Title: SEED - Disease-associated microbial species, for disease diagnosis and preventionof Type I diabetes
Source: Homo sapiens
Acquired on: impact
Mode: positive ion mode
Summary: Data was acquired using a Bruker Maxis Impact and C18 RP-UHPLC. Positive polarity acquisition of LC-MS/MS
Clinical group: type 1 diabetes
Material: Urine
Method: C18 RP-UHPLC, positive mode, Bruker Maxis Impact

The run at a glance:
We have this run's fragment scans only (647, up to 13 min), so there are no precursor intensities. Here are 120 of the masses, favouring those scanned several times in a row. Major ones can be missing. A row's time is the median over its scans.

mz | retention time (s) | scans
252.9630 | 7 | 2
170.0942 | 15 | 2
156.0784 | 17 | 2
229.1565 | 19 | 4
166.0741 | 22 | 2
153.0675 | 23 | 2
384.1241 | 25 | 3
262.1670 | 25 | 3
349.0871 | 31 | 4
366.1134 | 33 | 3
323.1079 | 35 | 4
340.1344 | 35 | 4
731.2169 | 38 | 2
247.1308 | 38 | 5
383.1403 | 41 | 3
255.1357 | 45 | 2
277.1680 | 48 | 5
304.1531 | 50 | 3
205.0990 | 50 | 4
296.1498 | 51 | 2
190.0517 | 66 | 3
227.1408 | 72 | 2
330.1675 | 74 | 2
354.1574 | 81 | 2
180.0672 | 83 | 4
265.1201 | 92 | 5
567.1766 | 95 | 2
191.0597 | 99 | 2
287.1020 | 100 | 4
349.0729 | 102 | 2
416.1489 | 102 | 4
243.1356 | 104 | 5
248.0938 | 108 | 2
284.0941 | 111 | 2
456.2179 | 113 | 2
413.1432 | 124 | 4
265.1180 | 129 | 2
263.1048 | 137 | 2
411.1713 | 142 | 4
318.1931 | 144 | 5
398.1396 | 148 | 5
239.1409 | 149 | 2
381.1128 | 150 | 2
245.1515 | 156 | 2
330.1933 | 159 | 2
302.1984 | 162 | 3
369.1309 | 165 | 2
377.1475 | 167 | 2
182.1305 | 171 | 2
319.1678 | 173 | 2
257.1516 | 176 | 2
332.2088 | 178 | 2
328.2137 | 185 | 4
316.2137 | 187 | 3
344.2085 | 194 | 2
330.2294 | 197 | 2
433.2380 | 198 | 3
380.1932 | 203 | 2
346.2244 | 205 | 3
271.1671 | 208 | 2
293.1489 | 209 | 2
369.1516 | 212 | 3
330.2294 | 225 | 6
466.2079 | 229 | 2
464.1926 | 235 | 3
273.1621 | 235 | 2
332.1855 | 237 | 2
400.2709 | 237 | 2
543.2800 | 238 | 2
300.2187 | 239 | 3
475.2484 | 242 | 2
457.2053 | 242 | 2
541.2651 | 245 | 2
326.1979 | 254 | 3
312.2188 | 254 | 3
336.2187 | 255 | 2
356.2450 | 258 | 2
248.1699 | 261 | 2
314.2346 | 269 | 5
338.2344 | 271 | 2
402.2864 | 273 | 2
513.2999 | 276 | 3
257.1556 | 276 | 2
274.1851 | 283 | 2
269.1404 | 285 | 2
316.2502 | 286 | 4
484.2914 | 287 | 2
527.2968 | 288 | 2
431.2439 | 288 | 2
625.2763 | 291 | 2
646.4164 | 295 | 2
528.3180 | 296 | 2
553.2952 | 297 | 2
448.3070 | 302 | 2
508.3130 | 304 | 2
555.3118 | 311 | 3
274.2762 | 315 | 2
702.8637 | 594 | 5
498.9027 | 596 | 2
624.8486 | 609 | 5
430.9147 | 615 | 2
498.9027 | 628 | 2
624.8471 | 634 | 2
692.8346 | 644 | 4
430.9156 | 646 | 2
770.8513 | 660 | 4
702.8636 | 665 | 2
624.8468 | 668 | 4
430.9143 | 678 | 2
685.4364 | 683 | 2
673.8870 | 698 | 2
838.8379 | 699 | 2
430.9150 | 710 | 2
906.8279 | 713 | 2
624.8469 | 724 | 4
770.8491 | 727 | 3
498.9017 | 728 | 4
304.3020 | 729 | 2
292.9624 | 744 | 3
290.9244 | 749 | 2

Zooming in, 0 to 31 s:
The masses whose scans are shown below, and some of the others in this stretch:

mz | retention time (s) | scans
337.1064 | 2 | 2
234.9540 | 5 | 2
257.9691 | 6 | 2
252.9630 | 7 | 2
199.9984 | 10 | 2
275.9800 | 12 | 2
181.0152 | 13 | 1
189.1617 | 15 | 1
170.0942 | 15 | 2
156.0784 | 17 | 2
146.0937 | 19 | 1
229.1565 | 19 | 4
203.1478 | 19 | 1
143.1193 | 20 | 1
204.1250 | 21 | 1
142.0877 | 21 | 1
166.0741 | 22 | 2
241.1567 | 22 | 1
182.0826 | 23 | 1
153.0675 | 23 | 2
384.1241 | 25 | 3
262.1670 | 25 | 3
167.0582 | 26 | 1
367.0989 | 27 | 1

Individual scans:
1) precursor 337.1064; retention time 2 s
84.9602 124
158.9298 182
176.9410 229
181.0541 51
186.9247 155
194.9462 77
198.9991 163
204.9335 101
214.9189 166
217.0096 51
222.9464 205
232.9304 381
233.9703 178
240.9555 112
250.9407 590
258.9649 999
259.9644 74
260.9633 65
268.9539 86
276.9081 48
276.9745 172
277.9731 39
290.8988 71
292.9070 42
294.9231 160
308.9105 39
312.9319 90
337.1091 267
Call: Best ion formula, uncertain: C18H18NaO5+. This ion alone may not settle the call. Much of the strong signal is not assigned to this ion.

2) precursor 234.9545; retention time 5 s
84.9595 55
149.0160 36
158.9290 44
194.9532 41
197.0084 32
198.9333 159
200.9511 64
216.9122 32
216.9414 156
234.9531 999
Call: Reads as inorganic or metal-containing ion. Estimated probability 0.80.

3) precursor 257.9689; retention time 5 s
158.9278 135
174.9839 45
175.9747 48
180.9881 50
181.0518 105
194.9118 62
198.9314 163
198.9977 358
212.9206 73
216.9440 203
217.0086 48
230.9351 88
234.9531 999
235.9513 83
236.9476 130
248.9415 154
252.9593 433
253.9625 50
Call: Reads as inorganic or metal-containing ion. Estimated probability 0.80.

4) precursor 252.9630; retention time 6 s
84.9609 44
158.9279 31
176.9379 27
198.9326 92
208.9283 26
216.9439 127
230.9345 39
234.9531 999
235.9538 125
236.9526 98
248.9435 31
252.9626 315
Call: Reads as inorganic or metal-containing ion. Estimated probability 0.80.

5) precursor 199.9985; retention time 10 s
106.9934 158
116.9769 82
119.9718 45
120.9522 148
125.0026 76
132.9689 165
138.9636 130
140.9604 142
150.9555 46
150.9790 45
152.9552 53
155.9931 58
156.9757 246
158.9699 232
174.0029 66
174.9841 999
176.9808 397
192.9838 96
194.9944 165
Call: Reads as inorganic or metal-containing ion. Estimated probability 0.80.

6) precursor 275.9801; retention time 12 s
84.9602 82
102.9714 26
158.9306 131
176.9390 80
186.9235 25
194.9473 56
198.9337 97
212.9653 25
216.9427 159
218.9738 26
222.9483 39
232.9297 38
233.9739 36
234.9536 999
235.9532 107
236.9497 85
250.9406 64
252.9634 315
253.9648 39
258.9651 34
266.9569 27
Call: Reads as inorganic or metal-containing ion. Estimated probability 0.80.

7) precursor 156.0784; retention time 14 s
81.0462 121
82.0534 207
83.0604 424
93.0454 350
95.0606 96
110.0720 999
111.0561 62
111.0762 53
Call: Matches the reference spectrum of histidine. Formula C6H9N3O2, ion [M+H]+, structure NC(Cc1cnc[nH]1)C(=O)O. A positional isomer or stereoisomer could give the same spectrum. Belongs to Organic acids and derivatives > Carboxylic acids and derivatives.
Assigned peaks:
- 81.0462 C4H5N2+ (*Cc1cnc[nH]1)
- 83.0604 C4H7N2+ (*Cc1cnc[nH]1)
- 93.0454 C5H5N2+ (CH5NO2 lost)
- 95.0606 C5H7N2+ (CH3NO2 lost)
- 110.0720 C5H8N3+ histidine immonium
- 111.0561 C5H7N2O+ (CH3NO lost)

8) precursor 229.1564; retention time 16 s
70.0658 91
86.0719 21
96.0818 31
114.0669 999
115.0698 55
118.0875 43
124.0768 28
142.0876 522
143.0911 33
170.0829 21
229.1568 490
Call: Best ion formula, uncertain: C11H21N2O3+. This scan alone may not settle the call.

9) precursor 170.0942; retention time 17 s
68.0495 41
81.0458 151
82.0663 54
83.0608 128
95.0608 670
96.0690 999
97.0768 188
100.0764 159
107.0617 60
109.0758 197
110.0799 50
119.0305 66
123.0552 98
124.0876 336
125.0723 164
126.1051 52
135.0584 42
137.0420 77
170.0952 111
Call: Likely 3-methylhistidine, Cn1cncc1CC(N)C(=O)O (C7H11N3O2, [M+H]+). Estimated probability 0.74. Likely class: Carboxylic acids and derivatives.
Assigned peaks:
- 68.0495 C4H6N+
- 81.0458 C4H5N2+ (*c1cncn1C)
- 82.0663 C5H8N+ (C2H4N2O2 lost)
- 83.0608 C4H7N2+ (*c1cncn1C)
- 95.0608 C5H7N2+ (*Cc1cncn1C)
- 97.0768 C5H9N2+ (*Cc1cncn1C)
- 100.0764 C5H10NO+ (C2H2N2O lost)
- 107.0617 C6H7N2+ (CH5NO2 lost)
- 109.0758 C6H9N2+ (CH3NO2 lost)
- 123.0552 C6H7N2O+ (CH5NO lost)
- 124.0876 C6H10N3+ (CH2O2 lost)
- 125.0723 C6H9N2O+ (CH3NO lost)
- 170.0952 precursor
Chance of each structure for C7H11N3O2 [M+H]+:
- 0.74 3-methylhistidine, Cn1cncc1CC(N)C(=O)O
- 0.05 1-Methyl-L-histidine, Cn1cnc(CC(N)C(=O)O)c1
- 0.21 other

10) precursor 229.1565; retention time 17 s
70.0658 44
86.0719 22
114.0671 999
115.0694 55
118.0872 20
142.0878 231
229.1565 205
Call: Best ion formula, uncertain: C11H21N2O3+. This scan alone may not settle the call.

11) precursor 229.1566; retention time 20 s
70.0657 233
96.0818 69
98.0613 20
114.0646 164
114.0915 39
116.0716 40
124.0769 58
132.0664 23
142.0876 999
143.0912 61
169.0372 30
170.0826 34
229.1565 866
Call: [M]+ of C11H21N2O3; best candidate, uncertain: Tmap, CC(C(=O)N1CCCC1C(=O)[O-])[N+](C)(C)C. Estimated probability 0.66.
Assigned peaks:
- 70.0657 C4H8N+
- 96.0818 C6H10N+
- 124.0769 C7H10NO+
- 142.0876 C7H12NO2+ (C4H9NO lost)
- 229.1565 precursor
Chance of each structure:
- 0.66 Tmap, CC(C(=O)N1CCCC1C(=O)[O-])[N+](C)(C)C as [M]+
- 0.03 C[N+](C)(C)CCC(=O)N1CCCC1C(=O)O as [M]+ (in silico)
- 0.31 other

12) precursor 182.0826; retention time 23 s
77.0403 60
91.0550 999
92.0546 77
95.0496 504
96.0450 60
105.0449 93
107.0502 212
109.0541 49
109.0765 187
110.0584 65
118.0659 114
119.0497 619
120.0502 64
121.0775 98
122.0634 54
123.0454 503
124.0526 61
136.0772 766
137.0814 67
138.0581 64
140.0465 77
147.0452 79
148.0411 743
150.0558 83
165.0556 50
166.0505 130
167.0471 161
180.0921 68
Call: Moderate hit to Tyrosine, NC(Cc1ccc(O)cc1)C(=O)O; C9H11NO3 as [M+H]+. The formula is firmer than the structure. Belongs to Carboxylic acids and derivatives.
Assigned peaks:
- 77.0403 C6H5+
- 91.0550 C7H7+ (C2H5NO3 lost)
- 95.0496 C6H7O+ (C3H5NO2 lost)
- 107.0502 C7H7O+ (C2H5NO2 lost)
- 118.0659 C8H8N+ (CH2O2 + H2O lost)
- 119.0497 C8H7O+ (CH5NO2 lost)
- 123.0454 C7H7O2+ (C2H5NO lost)
- 136.0772 C8H10NO+ (CH2O2 lost)
- 147.0452 C9H7O2+ (H2O + NH3 lost)
- 165.0556 C9H9O3+ (NH3 lost)

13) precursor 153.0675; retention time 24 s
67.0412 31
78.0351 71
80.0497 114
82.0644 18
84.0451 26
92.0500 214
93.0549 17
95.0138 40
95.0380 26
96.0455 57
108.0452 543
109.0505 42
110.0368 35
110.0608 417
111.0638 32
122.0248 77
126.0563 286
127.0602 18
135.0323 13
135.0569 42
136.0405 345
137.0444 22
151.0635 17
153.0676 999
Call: Formula C7H8N2O2, ion [M+H]+. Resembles N1-Methyl-2-pyridone-5-carboxamide (Cn1cc(C(=N)O)ccc1=O) but not peak for peak; possibly an isomer. Compound class: Organoheterocyclic compounds / Pyridines and derivatives.
Assigned peaks:
- 78.0351 C5H4N+ (C2H5NO2 lost)
- 80.0497 C5H6N+ (C2H3NO2 lost)
- 84.0451 C4H6NO+ (C3H3NO lost)
- 92.0500 C6H6N+ (CH3NO2 lost)
- 108.0452 C6H6NO+ (CH3NO lost)
- 110.0608 C6H8NO+ (HNCO lost)
- 122.0248 C6H4NO2+ (CH5N lost)
- 135.0569 C7H7N2O+ (H2O lost)
- 136.0405 C7H6NO2+ (NH3 lost)

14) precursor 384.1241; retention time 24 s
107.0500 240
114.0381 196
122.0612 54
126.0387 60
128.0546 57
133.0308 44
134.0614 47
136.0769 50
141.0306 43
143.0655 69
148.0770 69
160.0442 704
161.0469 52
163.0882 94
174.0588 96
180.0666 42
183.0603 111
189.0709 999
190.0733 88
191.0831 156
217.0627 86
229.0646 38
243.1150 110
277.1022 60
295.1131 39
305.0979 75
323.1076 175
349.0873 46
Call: [M+H]+ of C16H21N3O6S; a weak lead is amoxicilloic acid, CC1(C)SC(C(NC(=O)C(N)c2ccc(O)cc2)C(=O)O)NC1C(=O)O or something close to it. Estimated probability 0.59.
Assigned peaks:
- 107.0500 C7H7O+
- 114.0381 C5H8NS+
- 122.0612 C7H8NO+
- 126.0387 C6H8NS+
- 128.0546 C6H10NS+
- 134.0614 C8H8NO+
- 136.0769 C8H10NO+
- 141.0306 C5H5N2O3+
- 143.0655 C6H11N2S+
- 148.0770 C9H10NO+
- 160.0442 C6H10NO2S+
- 163.0882 C9H11N2O+
- 174.0588 C7H12NO2S+
- 180.0666 C9H10NO3+
- 183.0603 C8H11N2OS+
- 191.0831 C10H11N2O2+
- 217.0627 C11H9N2O3+
- 243.1150 C14H15N2O2+
- 277.1022 C14H17N2O2S+
- 305.0979 C15H17N2O3S+ (CH5NO3 lost)
- 323.1076 C15H19N2O4S+ (CH3NO2 lost)
- 349.0873 C16H17N2O5S+ (H2O + NH3 lost)

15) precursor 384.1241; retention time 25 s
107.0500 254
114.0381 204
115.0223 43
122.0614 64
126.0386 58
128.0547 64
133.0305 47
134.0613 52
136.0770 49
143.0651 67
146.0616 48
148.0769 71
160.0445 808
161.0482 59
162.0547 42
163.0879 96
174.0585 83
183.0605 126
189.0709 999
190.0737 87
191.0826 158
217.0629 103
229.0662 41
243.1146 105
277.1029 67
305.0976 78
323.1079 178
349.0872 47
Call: [M+H]+ of C16H21N3O6S; a weak lead is amoxicilloic acid, CC1(C)SC(C(NC(=O)C(N)c2ccc(O)cc2)C(=O)O)NC1C(=O)O or something close to it. Estimated probability 0.59.
Assigned peaks:
- 107.0500 C7H7O+
- 114.0381 C5H8NS+
- 115.0223 C5H7OS+
- 122.0614 C7H8NO+
- 126.0386 C6H8NS+
- 128.0547 C6H10NS+
- 133.0305 C8H5O2+
- 134.0613 C8H8NO+
- 136.0770 C8H10NO+
- 143.0651 C6H11N2S+
- 146.0616 C9H8NO+
- 148.0769 C9H10NO+
- 160.0445 C6H10NO2S+
- 163.0879 C9H11N2O+
- 174.0585 C7H12NO2S+
- 183.0605 C8H11N2OS+
- 191.0826 C10H11N2O2+
- 217.0629 C11H9N2O3+
- 229.0662 C9H13N2O3S+
- 243.1146 C14H15N2O2+
- 277.1029 C14H17N2O2S+
- 305.0976 C15H17N2O3S+ (CH5NO3 lost)
- 323.1079 C15H19N2O4S+ (CH3NO2 lost)
- 349.0872 C16H17N2O5S+ (H2O + NH3 lost)

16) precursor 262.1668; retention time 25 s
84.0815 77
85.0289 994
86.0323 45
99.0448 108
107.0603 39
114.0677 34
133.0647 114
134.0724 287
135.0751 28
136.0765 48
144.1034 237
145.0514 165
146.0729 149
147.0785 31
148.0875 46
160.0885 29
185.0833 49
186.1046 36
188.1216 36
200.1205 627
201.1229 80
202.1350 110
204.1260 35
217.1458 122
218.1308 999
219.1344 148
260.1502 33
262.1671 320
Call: CAR 5:0;O, C12H23NO5, [M+H]+; acylcarnitine by its class-specific fragments. Only the carbons, unsaturation and extra oxygens of the chain are known.
Assigned peaks:
- 84.0815 C5H10N+
- 85.0289 C4H5O2+
- 99.0448 C5H7O2+
- 133.0647 C9H9O+
- 144.1034 C7H14NO2+
- 145.0514 C6H9O4+
- 146.0729 C10H10O+•
- 185.0833 C9H13O4+
- 217.1458 C11H21O4+ (CH3NO lost)
- 262.1671 precursor

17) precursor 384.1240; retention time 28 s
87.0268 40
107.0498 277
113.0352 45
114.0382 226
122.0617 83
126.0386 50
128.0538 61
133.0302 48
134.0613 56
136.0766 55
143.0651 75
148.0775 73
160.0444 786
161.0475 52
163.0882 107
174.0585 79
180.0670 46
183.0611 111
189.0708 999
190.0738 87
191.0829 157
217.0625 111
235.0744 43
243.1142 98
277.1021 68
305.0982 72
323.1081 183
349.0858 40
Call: [M+H]+ of C16H21N3O6S; a weak lead is amoxicilloic acid, CC1(C)SC(C(NC(=O)C(N)c2ccc(O)cc2)C(=O)O)NC1C(=O)O or something close to it. Estimated probability 0.59.
Assigned peaks:
- 87.0268 C4H7S+
- 107.0498 C7H7O+
- 113.0352 C4H5N2O2+
- 114.0382 C5H8NS+
- 122.0617 C7H8NO+
- 126.0386 C6H8NS+
- 128.0538 C6H10NS+
- 133.0302 C8H5O2+
- 134.0613 C8H8NO+
- 136.0766 C8H10NO+
- 143.0651 C6H11N2S+
- 148.0775 C9H10NO+
- 160.0444 C6H10NO2S+
- 163.0882 C9H11N2O+
- 174.0585 C7H12NO2S+
- 180.0670 C9H10NO3+
- 183.0611 C8H11N2OS+
- 191.0829 C10H11N2O2+
- 217.0625 C11H9N2O3+
- 235.0744 C11H11N2O4+
- 243.1142 C14H15N2O2+
- 277.1021 C14H17N2O2S+
- 305.0982 C15H17N2O3S+ (CH5NO3 lost)
- 323.1081 C15H19N2O4S+ (CH3NO2 lost)
- 349.0858 C16H17N2O5S+ (H2O + NH3 lost)

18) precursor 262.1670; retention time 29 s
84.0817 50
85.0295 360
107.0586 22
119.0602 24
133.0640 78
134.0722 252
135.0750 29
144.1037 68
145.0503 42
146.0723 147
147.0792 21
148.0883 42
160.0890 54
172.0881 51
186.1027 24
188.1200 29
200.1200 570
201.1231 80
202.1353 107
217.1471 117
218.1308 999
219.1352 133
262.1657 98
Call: Composition C12H24NO5+; not identified further. This scan alone may not settle the call. Much of the strong signal is not assigned to this ion.

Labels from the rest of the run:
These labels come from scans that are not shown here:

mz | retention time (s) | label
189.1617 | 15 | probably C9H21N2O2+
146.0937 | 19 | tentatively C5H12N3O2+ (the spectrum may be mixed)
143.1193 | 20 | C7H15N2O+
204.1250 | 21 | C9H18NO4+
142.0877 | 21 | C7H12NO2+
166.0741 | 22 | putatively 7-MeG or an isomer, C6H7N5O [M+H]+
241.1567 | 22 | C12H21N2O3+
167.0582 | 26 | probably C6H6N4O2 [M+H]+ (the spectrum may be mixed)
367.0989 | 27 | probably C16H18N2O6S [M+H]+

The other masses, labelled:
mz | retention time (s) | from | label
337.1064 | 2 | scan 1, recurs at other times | tentatively C18H18NaO5+ (the spectrum may be mixed) (perhaps background, or a peak's tail)
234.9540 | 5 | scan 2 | probably an inorganic or metal-containing ion
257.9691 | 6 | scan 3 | probably an inorganic or metal-containing ion
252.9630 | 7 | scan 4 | probably an inorganic or metal-containing ion
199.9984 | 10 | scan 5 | probably an inorganic or metal-containing ion
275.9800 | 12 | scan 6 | probably an inorganic or metal-containing ion
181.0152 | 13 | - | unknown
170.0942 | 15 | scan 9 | likely 3-methylhistidine, C7H11N3O2 [M+H]+
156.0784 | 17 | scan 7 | putatively histidine, C6H9N3O2 [M+H]+
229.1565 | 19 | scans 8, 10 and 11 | tentatively Tmap, C11H21N2O3 [M]+
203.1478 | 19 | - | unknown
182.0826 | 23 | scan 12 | tentatively Tyrosine or an isomer, C9H11NO3 [M+H]+
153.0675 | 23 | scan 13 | tentatively N1-Methyl-2-pyridone-5-carboxamide or an isomer, C7H8N2O2 [M+H]+
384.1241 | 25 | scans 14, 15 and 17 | tentatively amoxicilloic acid or an isomer, C16H21N3O6S [M+H]+
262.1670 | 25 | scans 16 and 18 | CAR 5:0;O, C12H23NO5 [M+H]+